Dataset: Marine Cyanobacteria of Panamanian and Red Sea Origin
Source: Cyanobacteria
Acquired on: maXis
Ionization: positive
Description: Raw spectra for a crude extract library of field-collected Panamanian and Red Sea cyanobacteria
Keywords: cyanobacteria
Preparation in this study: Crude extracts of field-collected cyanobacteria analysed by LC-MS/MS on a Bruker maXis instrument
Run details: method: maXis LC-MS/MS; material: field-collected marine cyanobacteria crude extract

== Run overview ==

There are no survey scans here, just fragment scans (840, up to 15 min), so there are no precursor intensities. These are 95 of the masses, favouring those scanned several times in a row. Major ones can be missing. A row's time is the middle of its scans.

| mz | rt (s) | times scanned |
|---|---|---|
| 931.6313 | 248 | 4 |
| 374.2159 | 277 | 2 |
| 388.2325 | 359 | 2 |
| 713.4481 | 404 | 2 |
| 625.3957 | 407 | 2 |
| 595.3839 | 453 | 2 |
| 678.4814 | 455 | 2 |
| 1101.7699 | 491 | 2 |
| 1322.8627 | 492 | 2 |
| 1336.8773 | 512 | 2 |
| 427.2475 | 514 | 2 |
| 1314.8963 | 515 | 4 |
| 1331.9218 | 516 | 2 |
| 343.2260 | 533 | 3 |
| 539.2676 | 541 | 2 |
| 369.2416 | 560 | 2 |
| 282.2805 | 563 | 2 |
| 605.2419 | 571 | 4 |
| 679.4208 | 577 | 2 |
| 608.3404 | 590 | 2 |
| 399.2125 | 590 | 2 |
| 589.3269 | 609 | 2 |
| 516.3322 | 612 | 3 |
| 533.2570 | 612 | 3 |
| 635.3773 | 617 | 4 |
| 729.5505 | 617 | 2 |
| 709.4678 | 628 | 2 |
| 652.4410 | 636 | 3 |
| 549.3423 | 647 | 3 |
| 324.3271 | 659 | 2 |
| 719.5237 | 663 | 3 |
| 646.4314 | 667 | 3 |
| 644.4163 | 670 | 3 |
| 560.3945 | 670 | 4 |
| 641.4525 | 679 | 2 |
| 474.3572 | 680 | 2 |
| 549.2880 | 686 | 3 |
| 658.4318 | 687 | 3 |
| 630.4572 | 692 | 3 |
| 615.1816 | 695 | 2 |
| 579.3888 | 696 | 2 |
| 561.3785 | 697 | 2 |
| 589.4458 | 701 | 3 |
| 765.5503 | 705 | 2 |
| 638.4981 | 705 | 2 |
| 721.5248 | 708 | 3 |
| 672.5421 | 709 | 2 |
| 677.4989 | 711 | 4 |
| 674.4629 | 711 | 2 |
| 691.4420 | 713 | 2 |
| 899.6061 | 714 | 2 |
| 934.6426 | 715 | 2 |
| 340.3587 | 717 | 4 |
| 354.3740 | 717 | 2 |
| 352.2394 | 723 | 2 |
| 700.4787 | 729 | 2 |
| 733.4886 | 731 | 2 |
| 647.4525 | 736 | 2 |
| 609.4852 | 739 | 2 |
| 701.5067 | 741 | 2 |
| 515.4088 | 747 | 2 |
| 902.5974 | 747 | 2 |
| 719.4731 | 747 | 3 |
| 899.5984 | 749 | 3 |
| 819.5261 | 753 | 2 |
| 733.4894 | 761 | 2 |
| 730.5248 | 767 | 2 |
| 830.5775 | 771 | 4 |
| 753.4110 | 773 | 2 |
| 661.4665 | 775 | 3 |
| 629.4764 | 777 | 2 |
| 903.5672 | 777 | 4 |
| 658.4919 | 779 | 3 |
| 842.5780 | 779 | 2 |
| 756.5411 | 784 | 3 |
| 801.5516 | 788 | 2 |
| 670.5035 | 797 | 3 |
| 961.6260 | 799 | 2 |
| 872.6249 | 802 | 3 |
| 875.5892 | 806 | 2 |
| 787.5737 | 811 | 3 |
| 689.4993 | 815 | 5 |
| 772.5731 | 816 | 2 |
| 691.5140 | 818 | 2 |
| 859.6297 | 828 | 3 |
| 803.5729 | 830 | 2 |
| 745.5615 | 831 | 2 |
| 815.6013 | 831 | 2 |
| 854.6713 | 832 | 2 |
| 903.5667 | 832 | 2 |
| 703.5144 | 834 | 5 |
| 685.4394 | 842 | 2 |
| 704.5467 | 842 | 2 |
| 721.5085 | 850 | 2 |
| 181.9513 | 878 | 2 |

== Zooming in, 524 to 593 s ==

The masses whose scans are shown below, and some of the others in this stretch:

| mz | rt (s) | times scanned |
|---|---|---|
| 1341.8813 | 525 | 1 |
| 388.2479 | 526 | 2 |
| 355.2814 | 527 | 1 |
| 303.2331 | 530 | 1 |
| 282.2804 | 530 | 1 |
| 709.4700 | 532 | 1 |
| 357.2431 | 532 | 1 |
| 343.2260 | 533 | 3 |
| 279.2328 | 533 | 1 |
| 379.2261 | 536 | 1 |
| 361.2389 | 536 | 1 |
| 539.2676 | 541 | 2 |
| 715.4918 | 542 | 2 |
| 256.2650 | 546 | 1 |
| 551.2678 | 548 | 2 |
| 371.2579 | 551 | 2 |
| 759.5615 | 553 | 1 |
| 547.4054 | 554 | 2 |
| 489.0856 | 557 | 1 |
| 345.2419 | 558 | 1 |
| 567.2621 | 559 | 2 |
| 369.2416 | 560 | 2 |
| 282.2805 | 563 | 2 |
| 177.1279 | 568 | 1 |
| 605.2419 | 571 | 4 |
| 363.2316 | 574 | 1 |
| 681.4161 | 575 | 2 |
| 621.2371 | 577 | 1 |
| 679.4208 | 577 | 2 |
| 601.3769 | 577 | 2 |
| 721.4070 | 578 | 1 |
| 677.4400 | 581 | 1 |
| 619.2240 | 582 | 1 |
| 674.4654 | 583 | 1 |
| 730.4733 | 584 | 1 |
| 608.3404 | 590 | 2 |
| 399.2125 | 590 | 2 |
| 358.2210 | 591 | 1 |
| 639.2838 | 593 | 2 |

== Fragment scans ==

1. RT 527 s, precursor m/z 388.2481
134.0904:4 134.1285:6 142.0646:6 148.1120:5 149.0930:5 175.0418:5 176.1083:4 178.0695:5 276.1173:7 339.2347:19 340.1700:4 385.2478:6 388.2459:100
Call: Best ion formula, uncertain: C21H35NNaO4+. This ion alone may not settle the call.

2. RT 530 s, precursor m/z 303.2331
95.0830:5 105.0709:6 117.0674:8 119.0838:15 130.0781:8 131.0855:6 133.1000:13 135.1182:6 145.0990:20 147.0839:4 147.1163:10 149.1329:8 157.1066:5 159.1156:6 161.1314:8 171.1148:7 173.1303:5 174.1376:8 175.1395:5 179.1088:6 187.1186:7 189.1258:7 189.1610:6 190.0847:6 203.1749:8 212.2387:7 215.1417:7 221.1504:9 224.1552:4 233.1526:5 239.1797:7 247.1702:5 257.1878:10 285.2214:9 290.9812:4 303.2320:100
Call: Composition C20H31O2+; not identified further. Confidence 0.99.
Peaks:
105.0709: C8H9+
119.0838: C9H11+
131.0855: C10H11+
133.1000: C10H13+
135.1182: C10H15+
147.1163: C11H15+
149.1329: C11H17+
159.1156: C12H15+
161.1314: C12H17+
179.1088: C11H15O2+
189.1258: C13H17O+
215.1417: C15H19O+ loss of C5H12O
233.1526: C15H21O2+ loss of C5H10
239.1797: C18H23+
247.1702: C16H23O2+ loss of C4H8
257.1878: C18H25O+ loss of C2H6O
285.2214: C20H29O+ loss of H2O
303.2320: C20H31O2+ (precursor)

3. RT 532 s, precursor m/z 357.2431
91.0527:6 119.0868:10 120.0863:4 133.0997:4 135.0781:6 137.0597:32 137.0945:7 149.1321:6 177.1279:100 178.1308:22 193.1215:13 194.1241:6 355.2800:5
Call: C23H33O3+; most likely C23H32O3 as [M+H]+. No structure assigned. Confidence 0.73.
Peaks:
91.0527: C7H7+
119.0868: C9H11+
133.0997: C10H13+
137.0597: C8H9O2+
137.0945: C9H13O+
149.1321: C11H17+
177.1279: C12H17O+
193.1215: C12H17O2+

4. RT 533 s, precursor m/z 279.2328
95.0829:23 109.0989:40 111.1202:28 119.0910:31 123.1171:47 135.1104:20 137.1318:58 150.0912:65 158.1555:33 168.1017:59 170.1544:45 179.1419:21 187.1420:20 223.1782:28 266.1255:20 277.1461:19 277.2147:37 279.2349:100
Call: Composition C18H31O2+; not identified further. This scan alone may not settle the call. Some main peaks are unassigned, so the spectrum may be mixed.

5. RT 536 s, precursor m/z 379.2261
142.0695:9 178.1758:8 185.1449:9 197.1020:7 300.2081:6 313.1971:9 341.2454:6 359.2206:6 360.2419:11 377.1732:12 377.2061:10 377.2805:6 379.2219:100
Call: Comes out with scan 3, and together they fit one molecule, C23H32O3, as [M+H]+ there and [M+Na]+ here. The ion is then C23H32NaO3+.

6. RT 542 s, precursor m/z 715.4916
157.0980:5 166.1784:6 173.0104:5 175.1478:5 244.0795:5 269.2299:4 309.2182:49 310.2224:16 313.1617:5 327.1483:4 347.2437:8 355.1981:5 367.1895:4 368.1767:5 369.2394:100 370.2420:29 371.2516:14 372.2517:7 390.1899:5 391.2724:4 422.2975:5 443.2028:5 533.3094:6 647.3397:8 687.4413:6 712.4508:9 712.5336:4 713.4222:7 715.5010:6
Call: Best ion formula, uncertain: C44H68NaO6+. Confidence 0.87. Class: Prenol lipids.
Peaks:
347.2437: C18H35O6+
371.2516: C22H36NaO3+

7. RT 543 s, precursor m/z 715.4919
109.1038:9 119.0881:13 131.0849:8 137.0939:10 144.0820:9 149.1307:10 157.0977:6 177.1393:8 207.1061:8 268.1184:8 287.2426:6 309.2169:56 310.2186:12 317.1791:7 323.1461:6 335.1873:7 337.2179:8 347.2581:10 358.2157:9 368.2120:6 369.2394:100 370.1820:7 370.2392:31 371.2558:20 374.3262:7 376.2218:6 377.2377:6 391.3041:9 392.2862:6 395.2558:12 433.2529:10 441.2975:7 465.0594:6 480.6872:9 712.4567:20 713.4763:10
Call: Best ion formula, uncertain: C44H68NaO6+. This scan alone may not settle the call. Confidence 0.85.
Peaks:
137.0939: C7H14NaO+
309.2169: C20H30NaO+
335.1873: C19H27O5+
433.2529: C23H38NaO6+

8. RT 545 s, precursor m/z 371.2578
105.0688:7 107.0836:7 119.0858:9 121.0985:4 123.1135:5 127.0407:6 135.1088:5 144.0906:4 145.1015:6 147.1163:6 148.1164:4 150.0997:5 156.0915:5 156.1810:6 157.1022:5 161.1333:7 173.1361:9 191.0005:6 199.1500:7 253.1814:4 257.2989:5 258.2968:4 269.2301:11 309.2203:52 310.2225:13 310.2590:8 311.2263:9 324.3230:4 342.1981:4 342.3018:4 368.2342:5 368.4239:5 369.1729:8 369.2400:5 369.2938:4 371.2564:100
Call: Best ion formula, uncertain: C24H35O3+. Confidence 0.74.
Peaks:
105.0688: C8H9+
119.0858: C9H11+
127.0407: C6H7O3+
145.1015: C11H13+
147.1163: C11H15+
157.1022: C12H13+
161.1333: C12H17+
199.1500: C15H19+
253.1814: C15H25O3+
309.2203: C22H29O+ loss of C2H6O2
371.2564: C24H35O3+ (precursor)

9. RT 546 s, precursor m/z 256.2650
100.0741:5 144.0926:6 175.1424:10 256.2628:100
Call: Best ion formula, uncertain: C16H34NO+. This scan alone may not settle the call.

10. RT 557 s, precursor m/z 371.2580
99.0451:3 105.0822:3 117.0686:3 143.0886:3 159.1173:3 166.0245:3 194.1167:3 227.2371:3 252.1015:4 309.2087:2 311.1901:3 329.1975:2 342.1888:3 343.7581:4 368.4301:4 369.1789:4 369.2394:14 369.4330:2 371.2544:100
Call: Best ion formula, uncertain: C24H35O3+. This scan alone may not settle the call.

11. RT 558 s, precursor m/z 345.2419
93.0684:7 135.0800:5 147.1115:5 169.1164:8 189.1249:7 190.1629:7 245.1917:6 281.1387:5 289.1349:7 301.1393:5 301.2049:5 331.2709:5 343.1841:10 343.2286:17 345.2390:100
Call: Best ion formula, uncertain: C22H33O3+.

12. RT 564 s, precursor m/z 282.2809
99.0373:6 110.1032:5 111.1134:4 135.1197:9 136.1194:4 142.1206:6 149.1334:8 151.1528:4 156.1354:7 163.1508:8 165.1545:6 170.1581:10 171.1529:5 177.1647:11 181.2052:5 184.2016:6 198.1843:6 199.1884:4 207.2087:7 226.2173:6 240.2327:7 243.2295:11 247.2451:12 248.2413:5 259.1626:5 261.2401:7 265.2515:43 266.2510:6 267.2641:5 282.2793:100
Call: C18H36NO+; most likely C18H35NO as [M+H]+. No structure assigned.

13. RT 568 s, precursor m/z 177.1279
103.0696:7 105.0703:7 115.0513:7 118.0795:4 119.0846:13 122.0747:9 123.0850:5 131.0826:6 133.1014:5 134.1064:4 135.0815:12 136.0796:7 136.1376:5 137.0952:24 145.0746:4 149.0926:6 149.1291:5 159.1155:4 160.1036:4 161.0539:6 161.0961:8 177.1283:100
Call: C12H17O+; most likely C12H16O as [M+H]+. No structure assigned. Confidence 0.86.
Peaks:
105.0703: C8H9+ loss of C4H8O
119.0846: C9H11+ loss of C3H6O
133.1014: C10H13+ loss of C2H4O
135.0815: C9H11O+ loss of C3H6
137.0952: C9H13O+ loss of C3H4
159.1155: C12H15+ loss of H2O
161.0961: C11H13O+ loss of CH4
177.1283: C12H17O+ (precursor)
Chance of each structure for C12H16O [M+H]+:
CC(C)c1ccc(CCC=O)cc1 (0.21)
4,4a-dimethyl-5,6,7,8-tetrahydronaphthalen-2-one, CC1=CC(=O)C=C2CCCCC12C (0.09)
4a,5-dimethyl-3,4,5,6-tetrahydronaphthalen-2-one, CC1CC=CC2=CC(=O)CCC21C (0.08)
something else (0.62)

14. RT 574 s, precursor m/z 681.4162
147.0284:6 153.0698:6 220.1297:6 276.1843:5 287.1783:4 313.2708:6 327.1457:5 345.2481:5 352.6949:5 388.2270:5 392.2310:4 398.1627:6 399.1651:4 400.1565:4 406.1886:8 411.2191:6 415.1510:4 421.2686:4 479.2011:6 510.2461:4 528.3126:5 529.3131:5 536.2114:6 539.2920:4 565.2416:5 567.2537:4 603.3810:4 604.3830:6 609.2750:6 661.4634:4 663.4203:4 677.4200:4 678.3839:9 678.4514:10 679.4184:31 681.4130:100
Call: Composition C42H58NaO6+; not identified further. This ion alone may not settle the call.

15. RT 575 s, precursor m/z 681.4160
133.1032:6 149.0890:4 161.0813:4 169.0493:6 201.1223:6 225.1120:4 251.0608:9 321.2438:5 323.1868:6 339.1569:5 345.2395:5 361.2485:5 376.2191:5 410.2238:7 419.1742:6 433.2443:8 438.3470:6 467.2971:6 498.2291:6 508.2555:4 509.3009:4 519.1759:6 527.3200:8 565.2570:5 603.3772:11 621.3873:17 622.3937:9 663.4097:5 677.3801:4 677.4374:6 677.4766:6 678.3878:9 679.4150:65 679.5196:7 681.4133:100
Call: Composition C42H58NaO6+; not identified further. This ion alone may not settle the call.

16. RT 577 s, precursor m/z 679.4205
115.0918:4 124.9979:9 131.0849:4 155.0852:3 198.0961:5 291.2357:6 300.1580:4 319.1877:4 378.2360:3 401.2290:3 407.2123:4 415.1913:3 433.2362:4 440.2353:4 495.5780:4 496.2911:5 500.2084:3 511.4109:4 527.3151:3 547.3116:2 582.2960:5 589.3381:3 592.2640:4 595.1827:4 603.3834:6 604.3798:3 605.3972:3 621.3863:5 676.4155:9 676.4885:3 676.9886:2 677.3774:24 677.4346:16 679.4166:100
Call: Best ion formula, uncertain: C39H60NaO8+. This ion alone may not settle the call.

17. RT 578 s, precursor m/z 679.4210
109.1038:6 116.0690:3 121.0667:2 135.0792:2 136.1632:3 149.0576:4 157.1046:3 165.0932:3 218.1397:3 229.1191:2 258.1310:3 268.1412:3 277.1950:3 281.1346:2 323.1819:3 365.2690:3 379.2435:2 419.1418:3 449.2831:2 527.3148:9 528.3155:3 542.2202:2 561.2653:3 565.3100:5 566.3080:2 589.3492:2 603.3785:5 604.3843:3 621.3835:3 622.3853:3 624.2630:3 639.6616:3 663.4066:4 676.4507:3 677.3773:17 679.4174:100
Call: Best ion formula, uncertain: C39H60NaO8+. This ion alone may not settle the call.

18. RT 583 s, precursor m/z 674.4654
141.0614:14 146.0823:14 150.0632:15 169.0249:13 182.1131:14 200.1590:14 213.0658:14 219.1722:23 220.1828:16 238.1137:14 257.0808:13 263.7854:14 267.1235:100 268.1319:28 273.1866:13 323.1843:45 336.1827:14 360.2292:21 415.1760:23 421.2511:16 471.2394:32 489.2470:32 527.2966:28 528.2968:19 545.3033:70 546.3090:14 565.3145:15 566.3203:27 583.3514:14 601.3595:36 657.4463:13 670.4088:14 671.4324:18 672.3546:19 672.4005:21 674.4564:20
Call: Best ion formula, uncertain: C39H64NO8+. This ion alone may not settle the call.

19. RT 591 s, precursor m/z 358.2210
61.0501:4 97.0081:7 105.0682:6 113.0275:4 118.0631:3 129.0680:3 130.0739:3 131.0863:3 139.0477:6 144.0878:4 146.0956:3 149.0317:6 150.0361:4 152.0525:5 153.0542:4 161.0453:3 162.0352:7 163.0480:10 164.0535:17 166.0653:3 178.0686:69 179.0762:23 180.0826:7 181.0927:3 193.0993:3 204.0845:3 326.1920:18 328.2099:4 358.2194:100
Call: Best ion formula, uncertain: C22H32NOS+. Confidence 0.56.
Peaks:
105.0682: C8H9+
131.0863: C10H11+
146.0956: C10H12N+
150.0361: C8H8NS+
152.0525: C8H10NS+
164.0535: C9H10NS+
166.0653: C12H8N+
178.0686: C10H12NS+
193.0993: C15H13+
204.0845: C12H14NS+
326.1920: C21H28NS+ loss of CH4O
328.2099: C21H30NS+ loss of CH2O
358.2194: C22H32NOS+ (precursor)
Chance of each structure for C22H31NOS [M+H]+:
C=CCC(CCC=CC=CCCC=Cc1csc(C2CC2C)n1)OC (in silico) (0.12)
something else (0.88)

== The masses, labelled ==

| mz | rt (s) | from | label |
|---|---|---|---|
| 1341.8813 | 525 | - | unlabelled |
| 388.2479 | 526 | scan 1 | tentatively C21H35NNaO4+ |
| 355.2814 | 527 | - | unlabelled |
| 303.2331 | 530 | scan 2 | C20H31O2+ |
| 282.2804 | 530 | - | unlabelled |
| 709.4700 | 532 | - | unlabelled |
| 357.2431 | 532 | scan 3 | probably C23H32O3 [M+H]+ |
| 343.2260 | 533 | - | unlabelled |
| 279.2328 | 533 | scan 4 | probably C18H31O2+ (the spectrum may be mixed) |
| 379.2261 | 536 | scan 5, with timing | probably [M+Na]+ of the molecule that gives 357.2431 (C23H32O3) |
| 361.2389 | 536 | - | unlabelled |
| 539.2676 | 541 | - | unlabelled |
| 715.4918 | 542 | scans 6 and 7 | tentatively C44H68NaO6+ |
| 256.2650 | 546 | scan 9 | tentatively C16H34NO+ |
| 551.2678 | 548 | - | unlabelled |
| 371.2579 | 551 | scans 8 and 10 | tentatively C24H35O3+ |
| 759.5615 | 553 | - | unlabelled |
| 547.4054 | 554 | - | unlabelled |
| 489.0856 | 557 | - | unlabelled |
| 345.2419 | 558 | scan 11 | tentatively C22H33O3+ |
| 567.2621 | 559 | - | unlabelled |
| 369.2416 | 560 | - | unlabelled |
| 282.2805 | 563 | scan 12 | probably C18H35NO [M+H]+ |
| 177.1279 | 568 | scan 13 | probably C12H16O [M+H]+ |
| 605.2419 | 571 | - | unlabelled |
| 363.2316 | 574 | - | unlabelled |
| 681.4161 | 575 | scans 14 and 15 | probably C42H58NaO6+ |
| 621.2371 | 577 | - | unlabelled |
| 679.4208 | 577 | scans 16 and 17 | tentatively C39H60NaO8+ |
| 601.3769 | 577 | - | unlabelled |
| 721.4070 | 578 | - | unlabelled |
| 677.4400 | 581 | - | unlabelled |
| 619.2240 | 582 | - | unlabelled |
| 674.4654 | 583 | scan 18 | tentatively C39H64NO8+ |
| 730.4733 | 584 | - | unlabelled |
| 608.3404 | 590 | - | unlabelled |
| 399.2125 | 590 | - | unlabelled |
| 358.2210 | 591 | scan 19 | tentatively C22H32NOS+ |
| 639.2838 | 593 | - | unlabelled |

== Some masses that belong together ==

- At 532 s, 2 masses probably come from one molecule, C23H32O3: 357.2431 [M+H]+ and 379.2261 [M+Na]+.